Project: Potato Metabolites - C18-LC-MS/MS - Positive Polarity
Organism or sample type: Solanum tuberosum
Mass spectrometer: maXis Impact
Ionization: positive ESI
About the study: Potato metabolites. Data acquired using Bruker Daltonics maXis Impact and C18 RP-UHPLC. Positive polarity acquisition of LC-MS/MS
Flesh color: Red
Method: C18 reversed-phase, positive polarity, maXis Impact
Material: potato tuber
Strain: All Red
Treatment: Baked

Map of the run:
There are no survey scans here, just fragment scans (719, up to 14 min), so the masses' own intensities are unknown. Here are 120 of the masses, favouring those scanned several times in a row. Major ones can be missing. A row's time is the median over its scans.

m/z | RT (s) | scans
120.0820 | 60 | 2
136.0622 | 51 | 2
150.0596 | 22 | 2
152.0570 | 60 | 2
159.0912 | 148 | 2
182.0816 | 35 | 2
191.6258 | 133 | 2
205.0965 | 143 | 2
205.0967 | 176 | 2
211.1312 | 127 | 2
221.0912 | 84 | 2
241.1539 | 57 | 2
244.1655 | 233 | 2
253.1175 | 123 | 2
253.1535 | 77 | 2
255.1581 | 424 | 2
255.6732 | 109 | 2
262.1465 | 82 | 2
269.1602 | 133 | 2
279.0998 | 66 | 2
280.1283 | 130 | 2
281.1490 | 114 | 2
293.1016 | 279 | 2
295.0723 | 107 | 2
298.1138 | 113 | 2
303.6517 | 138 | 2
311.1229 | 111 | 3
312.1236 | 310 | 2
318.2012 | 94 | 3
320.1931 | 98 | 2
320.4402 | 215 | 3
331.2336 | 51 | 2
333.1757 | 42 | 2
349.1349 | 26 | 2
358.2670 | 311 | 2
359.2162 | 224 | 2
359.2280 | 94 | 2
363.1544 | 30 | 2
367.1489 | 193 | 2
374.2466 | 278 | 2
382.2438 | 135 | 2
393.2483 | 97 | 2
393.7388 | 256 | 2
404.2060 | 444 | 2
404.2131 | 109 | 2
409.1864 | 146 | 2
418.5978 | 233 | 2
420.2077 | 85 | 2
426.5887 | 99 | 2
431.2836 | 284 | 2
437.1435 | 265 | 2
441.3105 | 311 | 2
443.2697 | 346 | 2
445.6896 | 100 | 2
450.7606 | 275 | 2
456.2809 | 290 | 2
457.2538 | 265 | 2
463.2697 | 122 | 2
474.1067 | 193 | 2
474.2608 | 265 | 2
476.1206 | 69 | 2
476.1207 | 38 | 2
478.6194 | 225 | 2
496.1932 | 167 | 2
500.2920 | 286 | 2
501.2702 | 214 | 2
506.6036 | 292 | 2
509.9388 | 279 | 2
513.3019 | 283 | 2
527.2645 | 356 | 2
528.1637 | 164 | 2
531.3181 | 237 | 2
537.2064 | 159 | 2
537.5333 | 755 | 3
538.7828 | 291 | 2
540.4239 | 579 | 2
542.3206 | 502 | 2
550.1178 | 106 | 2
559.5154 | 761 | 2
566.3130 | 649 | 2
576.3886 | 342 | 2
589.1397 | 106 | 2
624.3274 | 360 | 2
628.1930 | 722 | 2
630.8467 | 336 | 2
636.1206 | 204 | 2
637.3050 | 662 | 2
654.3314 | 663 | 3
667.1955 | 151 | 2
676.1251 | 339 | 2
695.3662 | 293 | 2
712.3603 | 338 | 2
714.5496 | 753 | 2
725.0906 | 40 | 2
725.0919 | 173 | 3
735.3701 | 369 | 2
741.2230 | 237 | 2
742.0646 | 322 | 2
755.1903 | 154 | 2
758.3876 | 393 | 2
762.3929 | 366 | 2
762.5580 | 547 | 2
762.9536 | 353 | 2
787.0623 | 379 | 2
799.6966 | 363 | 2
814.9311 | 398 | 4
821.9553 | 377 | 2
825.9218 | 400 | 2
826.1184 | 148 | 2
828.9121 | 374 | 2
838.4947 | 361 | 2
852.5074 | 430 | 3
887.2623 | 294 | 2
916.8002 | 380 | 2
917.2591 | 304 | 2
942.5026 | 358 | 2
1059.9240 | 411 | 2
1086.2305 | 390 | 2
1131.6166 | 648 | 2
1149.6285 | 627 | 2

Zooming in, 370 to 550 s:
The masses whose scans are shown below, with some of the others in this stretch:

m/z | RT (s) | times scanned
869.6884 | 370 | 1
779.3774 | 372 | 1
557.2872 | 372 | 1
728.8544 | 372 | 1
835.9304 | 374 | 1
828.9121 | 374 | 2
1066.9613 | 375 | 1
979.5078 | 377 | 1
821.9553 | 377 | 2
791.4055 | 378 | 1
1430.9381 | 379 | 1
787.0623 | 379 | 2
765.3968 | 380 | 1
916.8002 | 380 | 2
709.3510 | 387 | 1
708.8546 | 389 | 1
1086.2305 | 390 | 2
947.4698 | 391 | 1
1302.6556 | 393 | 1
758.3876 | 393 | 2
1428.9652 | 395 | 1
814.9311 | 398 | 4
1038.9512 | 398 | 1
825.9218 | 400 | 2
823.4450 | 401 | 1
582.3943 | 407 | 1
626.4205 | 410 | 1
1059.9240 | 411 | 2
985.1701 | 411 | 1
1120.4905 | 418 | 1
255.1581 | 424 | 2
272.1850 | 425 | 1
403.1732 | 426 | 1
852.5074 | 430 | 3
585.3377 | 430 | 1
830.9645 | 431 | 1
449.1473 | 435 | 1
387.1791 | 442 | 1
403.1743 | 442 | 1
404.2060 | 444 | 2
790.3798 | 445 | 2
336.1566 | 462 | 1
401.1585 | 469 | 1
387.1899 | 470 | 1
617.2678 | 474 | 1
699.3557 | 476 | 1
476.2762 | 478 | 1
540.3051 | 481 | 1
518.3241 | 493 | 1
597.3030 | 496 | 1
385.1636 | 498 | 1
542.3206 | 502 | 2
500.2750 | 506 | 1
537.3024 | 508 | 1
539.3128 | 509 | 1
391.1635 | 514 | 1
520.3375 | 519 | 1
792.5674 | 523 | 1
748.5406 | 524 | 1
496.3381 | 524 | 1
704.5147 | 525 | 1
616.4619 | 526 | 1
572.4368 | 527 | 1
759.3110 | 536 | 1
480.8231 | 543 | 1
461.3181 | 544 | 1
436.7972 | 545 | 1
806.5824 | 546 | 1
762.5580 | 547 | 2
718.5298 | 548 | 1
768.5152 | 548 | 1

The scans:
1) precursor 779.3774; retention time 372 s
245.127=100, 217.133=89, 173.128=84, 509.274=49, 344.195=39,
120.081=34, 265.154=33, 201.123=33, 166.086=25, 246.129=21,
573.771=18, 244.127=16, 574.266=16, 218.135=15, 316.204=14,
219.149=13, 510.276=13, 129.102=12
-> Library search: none. No formula scored well.

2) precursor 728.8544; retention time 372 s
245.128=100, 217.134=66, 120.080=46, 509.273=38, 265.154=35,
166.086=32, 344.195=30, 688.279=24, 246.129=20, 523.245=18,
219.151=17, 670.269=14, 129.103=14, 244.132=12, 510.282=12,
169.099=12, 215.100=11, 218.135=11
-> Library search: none. No formula scored well.

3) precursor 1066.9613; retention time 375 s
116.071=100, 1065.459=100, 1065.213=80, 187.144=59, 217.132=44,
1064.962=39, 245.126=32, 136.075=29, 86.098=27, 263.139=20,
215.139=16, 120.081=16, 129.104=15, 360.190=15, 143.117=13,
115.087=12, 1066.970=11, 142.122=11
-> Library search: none. No formula scored well. Low-mass fragments fit 116.071 C5H10NO2+, 115.087 C5H11N2O+.

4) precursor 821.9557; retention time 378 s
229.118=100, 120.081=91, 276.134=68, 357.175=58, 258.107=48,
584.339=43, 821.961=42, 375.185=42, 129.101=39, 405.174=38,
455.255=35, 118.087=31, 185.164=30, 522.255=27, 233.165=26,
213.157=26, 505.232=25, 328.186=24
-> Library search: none. No formula scored well. Low-mass fragments fit 118.087 C5H12NO2+.

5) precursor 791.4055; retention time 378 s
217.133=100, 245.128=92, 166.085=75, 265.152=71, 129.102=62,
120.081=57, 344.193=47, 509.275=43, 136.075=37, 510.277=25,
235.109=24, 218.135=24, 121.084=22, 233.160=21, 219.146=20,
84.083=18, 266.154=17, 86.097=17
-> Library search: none. No formula scored well. Low-mass fragments fit 86.097 C5H12N+.

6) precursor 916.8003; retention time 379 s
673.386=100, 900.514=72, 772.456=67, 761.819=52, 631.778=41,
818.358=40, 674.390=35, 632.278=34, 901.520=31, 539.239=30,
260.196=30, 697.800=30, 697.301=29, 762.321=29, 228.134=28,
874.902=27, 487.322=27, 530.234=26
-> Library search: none. No formula scored well.

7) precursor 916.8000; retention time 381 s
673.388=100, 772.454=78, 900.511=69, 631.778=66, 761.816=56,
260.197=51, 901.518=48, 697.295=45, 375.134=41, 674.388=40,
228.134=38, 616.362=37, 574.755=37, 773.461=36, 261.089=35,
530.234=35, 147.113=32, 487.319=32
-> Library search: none. No formula scored well. Low-mass fragments fit 147.113 C6H15N2O2+.

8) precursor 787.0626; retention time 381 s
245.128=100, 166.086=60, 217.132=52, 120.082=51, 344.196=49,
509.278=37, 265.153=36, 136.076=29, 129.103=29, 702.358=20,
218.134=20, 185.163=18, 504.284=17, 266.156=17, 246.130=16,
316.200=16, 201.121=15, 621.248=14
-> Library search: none. No formula scored well. Low-mass fragments fit 136.076 C8H10NO+.

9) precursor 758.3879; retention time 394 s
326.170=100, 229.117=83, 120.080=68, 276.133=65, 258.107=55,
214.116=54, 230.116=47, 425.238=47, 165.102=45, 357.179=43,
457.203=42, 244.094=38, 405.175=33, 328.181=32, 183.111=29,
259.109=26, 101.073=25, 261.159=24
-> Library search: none. No formula scored well. Low-mass fragments fit 165.102 C9H13N2O+.

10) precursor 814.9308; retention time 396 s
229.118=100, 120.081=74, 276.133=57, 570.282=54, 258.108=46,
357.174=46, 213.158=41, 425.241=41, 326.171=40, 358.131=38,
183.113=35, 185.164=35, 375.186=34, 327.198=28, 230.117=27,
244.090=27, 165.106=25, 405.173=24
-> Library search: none. No formula scored well.

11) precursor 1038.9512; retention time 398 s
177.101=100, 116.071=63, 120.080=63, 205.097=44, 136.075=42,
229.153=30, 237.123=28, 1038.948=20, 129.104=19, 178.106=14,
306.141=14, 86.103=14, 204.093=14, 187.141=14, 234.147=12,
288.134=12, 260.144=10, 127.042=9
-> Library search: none. No formula scored well. Low-mass fragments fit 116.071 C5H10NO2+.

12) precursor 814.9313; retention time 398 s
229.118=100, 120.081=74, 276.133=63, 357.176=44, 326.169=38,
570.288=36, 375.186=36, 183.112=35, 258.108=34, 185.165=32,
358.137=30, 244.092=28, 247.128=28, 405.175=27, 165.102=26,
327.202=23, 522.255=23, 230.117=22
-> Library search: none. No formula scored well.

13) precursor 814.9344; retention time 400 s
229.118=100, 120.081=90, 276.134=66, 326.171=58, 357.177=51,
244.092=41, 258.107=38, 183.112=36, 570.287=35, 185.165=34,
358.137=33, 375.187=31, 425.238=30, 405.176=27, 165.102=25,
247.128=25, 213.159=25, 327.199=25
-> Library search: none. No formula scored well.

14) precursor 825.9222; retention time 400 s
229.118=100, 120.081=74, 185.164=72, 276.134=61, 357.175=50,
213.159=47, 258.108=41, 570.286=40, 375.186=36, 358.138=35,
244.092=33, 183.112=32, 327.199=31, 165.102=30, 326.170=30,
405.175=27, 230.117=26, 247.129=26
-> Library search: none. No formula scored well.

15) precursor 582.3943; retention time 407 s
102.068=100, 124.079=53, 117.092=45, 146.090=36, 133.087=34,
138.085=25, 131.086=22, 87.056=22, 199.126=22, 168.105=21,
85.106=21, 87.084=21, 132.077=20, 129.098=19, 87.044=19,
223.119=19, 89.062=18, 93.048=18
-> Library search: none. No formula scored well. Low-mass fragments fit 131.086 C10H11+, 87.056 C3H7N2O+, 87.044 C4H7O2+.

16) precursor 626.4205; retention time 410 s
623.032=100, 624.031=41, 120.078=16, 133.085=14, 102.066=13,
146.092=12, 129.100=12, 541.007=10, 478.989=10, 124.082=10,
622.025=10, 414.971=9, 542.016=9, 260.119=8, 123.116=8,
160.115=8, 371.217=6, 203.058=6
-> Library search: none. No formula scored well. Low-mass fragments fit 146.092 C5H12N3O2+, 123.116 C9H15+, 102.066 C3H8N3O+.

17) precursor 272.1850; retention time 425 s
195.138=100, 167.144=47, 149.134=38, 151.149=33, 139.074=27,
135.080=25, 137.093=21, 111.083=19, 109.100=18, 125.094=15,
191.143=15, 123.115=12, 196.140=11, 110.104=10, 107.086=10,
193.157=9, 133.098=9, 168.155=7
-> Ion formula probably C14H26NO4+. Another ion of the same compound would help confirm this.

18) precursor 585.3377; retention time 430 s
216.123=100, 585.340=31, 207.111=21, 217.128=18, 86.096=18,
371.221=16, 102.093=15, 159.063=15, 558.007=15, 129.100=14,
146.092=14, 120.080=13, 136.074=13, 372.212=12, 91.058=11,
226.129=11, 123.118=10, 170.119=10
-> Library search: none. No formula scored well. Low-mass fragments fit 123.118 C9H15+, 86.096 C5H12N+.

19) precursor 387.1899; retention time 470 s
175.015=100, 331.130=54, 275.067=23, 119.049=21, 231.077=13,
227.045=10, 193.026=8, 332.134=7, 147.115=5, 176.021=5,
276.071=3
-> Ion formula probably C19H32O6P+.
Assigned peaks: m/z 119.049 C8H7O+; m/z 175.015 C6H8O4P+; m/z 193.026 C6H10O5P+; m/z 231.077 C10H16O4P+; m/z 275.067 C11H16O6P+; m/z 331.130 C15H24O6P+ (loss of C4H8)
Possible structures for C19H31O6P [M+H]+ (probability): 0.18 CC(C)(C)c1ccc(OP2(=O)OCC(CO)(CO)CO2)c(C(C)(C)C)c1 (in silico); 0.82 not listed

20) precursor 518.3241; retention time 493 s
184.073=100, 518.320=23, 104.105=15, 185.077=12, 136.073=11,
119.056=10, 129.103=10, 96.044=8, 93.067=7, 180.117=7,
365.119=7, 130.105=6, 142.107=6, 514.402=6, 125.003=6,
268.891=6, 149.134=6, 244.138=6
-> Tentatively the lipid LPC 18:3 (C26H48NO7P, [M+H]+).
Assigned peaks: m/z 96.044 C5H6NO+; m/z 184.073 C5H15NO4P+; m/z 518.320 C26H49NO7P+ precursor

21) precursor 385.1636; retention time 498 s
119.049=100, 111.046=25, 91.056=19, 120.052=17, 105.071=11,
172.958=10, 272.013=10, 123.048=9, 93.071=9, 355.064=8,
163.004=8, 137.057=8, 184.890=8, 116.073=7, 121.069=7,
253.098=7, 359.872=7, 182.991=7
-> Ion formula probably C22H25O6+.
Assigned peaks: m/z 93.071 C7H9+; m/z 119.049 C8H7O+

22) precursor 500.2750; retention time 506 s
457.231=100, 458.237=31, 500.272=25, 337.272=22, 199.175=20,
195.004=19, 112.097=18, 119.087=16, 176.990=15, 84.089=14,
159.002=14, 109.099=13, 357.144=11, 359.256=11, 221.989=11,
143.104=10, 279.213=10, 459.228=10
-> Tentatively the lipid LPE 18:2 (C23H44NO7P, [M+Na]+).
Assigned peaks: m/z 195.004 C3H9NaO6P+; m/z 337.272 C19H38NaO3+; m/z 357.144 C15H27NaO6P+; m/z 359.256 C21H36NaO3+; m/z 457.231 C21H39NaO7P+ (loss of C2H5N); m/z 500.272 C23H44NNaO7P+ precursor

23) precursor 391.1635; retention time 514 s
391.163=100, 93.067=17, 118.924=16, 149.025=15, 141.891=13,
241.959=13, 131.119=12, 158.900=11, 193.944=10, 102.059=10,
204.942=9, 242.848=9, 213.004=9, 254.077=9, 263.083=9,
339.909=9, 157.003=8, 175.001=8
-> Ion formula probably C21H24N2NaO4+. Another ion of the same compound would help confirm this.

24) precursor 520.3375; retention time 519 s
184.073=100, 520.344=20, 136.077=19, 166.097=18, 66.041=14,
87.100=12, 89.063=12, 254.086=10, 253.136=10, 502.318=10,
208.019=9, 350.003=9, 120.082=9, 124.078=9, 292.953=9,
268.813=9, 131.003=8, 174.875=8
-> Ion formula probably C26H51NO7P+. Likely class: Glycerophospholipids.
Assigned peaks: m/z 184.073 C5H15NO4P+; m/z 520.344 C26H51NO7P+ precursor

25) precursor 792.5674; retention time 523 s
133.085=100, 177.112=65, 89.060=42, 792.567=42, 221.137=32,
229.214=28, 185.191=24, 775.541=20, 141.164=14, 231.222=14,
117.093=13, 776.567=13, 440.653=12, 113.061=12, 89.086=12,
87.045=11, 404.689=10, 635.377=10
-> Ion C38H82NO15+, likely [M+NH4]+ of C38H78O15; structure open.
Assigned peaks: m/z 87.045 C4H7O2+; m/z 89.060 C4H9O2+; m/z 133.085 C6H13O3+; m/z 141.164 C10H21+; m/z 177.112 C8H17O4+; m/z 185.191 C12H25O+; m/z 775.541 C38H79O15+ (loss of NH3); m/z 792.567 C38H82NO15+ precursor
Possible structures for C38H78O15 [M+NH4]+ (probability): 0.22 CCCCCCCCCCOCCOCCOCCOCCOCCOCCOCCOCCOCCOCCOCCOCCOCCOCCO; 0.78 not listed

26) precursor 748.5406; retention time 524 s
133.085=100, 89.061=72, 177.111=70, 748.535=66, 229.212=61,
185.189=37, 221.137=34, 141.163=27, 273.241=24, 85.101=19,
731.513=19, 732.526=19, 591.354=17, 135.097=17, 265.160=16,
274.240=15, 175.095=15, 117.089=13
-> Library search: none. No formula scored well. Losses from the precursor: NH3 to 731.513. Low-mass fragments fit 141.163 C10H21+, 89.061 C4H9O2+, 85.101 C6H13+.

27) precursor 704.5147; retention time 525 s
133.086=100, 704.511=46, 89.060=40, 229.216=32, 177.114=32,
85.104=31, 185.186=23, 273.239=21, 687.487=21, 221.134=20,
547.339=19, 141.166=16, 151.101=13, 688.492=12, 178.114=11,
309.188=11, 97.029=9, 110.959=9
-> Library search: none. No formula scored well. Losses from the precursor: NH3 to 687.487. Low-mass fragments fit 97.029 C5H5O2+, 89.060 C4H9O2+.

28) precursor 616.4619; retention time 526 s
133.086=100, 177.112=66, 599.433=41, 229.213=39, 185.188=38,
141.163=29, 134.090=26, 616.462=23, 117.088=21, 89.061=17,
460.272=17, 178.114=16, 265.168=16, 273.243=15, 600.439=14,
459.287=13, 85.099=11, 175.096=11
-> Ion C30H66NO11+, likely [M+NH4]+ of C30H62O11; structure open. Likely class: Organooxygen compounds.
Assigned peaks: m/z 133.086 C6H13O3+; m/z 141.163 C10H21+; m/z 175.096 C8H15O4+; m/z 177.112 C8H17O4+; m/z 265.168 C15H23NO3+•; m/z 273.243 C16H33O3+; m/z 599.433 C30H63O11+ (loss of NH3); m/z 616.462 C30H66NO11+ precursor
Possible structures for C30H62O11 [M+NH4]+ (probability): 0.32 CCCCCCCCCCOCCOCCOCCOCCOCCOCCOCCOCCOCCOCCO; 0.68 not listed

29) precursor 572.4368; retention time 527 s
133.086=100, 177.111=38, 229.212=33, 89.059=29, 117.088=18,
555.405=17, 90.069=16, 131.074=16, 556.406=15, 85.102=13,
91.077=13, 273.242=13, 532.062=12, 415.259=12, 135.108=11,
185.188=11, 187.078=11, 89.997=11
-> Tentatively CCCCCCCCCCOCCOCCOCCOCCOCCOCCOCCOCCOCCO or a related isomer (C28H58O10, [M+NH4]+).

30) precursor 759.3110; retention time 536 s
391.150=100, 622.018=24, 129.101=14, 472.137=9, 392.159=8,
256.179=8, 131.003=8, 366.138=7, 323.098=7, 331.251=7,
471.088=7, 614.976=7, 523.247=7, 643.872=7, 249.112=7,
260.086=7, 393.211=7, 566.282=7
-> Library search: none. No formula scored well.

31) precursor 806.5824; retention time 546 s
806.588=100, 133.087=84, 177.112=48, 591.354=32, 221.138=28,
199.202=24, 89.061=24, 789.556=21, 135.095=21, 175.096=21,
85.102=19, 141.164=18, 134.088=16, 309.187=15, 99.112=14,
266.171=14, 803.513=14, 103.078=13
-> Ion C39H84NO15+, likely [M+NH4]+ of C39H80O15; structure open.

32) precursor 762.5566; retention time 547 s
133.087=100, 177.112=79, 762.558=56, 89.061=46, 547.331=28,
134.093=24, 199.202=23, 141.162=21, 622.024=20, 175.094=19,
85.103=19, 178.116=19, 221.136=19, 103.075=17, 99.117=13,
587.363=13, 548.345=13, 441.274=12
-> Ion formula probably C37H80NO14+.

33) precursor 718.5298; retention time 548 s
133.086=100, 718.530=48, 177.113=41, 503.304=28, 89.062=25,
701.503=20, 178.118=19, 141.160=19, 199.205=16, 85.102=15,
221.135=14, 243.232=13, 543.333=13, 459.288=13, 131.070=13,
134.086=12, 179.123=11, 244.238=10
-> Ion C35H76NO13+, likely [M+NH4]+ of C35H72O13; structure open. Likely class: Organooxygen compounds.
Assigned peaks: m/z 85.102 C6H13+; m/z 131.070 C6H11O3+; m/z 133.086 C6H13O3+; m/z 177.113 C8H17O4+; m/z 199.205 C13H27O+; m/z 243.232 C15H31O2+; m/z 503.304 C22H47O12+; m/z 701.503 C35H73O13+ (loss of NH3); m/z 718.530 C35H76NO13+ precursor
Possible structures for C35H72O13 [M+NH4]+ (probability): 0.22 CCCCCCCCCCCOCCOCCOCCOCCOCCOCCOCCOCCOCCOCCOCCOCCO; 0.78 not listed

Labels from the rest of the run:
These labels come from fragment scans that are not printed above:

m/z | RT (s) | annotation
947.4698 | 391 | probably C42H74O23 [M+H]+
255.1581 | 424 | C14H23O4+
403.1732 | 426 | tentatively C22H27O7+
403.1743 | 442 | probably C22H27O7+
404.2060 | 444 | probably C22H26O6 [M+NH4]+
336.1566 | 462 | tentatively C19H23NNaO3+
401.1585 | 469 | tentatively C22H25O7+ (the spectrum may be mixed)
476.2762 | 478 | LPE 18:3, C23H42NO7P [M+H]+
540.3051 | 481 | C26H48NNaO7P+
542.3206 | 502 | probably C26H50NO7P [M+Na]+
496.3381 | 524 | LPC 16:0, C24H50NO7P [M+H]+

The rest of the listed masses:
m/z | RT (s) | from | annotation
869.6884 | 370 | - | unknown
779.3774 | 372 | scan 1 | unknown
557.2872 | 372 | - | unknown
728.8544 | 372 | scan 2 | unknown
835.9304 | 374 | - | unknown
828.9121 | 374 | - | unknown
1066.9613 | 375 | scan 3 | unknown
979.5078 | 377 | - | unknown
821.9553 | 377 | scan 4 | unknown
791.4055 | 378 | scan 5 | unknown
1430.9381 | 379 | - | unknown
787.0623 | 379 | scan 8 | unknown
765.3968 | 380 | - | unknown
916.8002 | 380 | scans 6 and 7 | unknown
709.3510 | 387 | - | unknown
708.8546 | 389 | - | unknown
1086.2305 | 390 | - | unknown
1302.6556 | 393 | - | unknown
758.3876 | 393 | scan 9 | unknown
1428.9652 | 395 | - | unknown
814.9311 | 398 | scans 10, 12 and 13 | unknown
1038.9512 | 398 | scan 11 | unknown
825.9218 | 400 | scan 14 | unknown
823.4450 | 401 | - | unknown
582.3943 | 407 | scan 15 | unknown
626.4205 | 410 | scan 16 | unknown
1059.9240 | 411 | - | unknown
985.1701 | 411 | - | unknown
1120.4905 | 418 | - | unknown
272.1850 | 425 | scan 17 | tentatively C14H26NO4+
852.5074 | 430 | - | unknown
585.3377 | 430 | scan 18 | unknown
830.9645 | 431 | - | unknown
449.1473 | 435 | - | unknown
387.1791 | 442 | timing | probably [M+H]+ of the molecule that gives 404.2060 (C22H26O6)
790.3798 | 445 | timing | probably [2M+NH4]+ of the molecule that gives 404.2060 (C22H26O6)
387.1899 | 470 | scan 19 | tentatively C19H32O6P+
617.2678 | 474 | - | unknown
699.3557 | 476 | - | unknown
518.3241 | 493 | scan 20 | tentatively LPC 18:3, C26H48NO7P [M+H]+
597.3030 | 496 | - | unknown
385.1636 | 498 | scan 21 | tentatively C22H25O6+
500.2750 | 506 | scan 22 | tentatively LPE 18:2, C23H44NO7P [M+Na]+
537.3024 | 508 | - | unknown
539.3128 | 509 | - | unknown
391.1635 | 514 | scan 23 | tentatively C21H24N2NaO4+
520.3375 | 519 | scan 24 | tentatively C26H51NO7P+
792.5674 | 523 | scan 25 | probably C38H78O15 [M+NH4]+
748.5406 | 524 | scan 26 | unknown
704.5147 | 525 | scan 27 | unknown
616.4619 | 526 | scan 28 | probably C30H62O11 [M+NH4]+
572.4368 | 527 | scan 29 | tentatively CCCCCCCCCCOCCOCCOCCOCCOCCOCCOCCOCCOCCO or an isomer, C28H58O10 [M+NH4]+, usually a lab contaminant
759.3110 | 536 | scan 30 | unknown
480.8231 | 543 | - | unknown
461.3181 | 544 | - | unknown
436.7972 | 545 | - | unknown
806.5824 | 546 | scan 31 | probably C39H80O15 [M+NH4]+
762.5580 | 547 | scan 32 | tentatively C37H80NO14+
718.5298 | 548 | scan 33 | probably C35H72O13 [M+NH4]+
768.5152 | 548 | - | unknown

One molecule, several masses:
- At 444 s, 3 masses probably come from one molecule, C22H26O6: 404.2060 [M+NH4]+, 387.1791 [M+H]+ and 790.3798 [2M+NH4]+.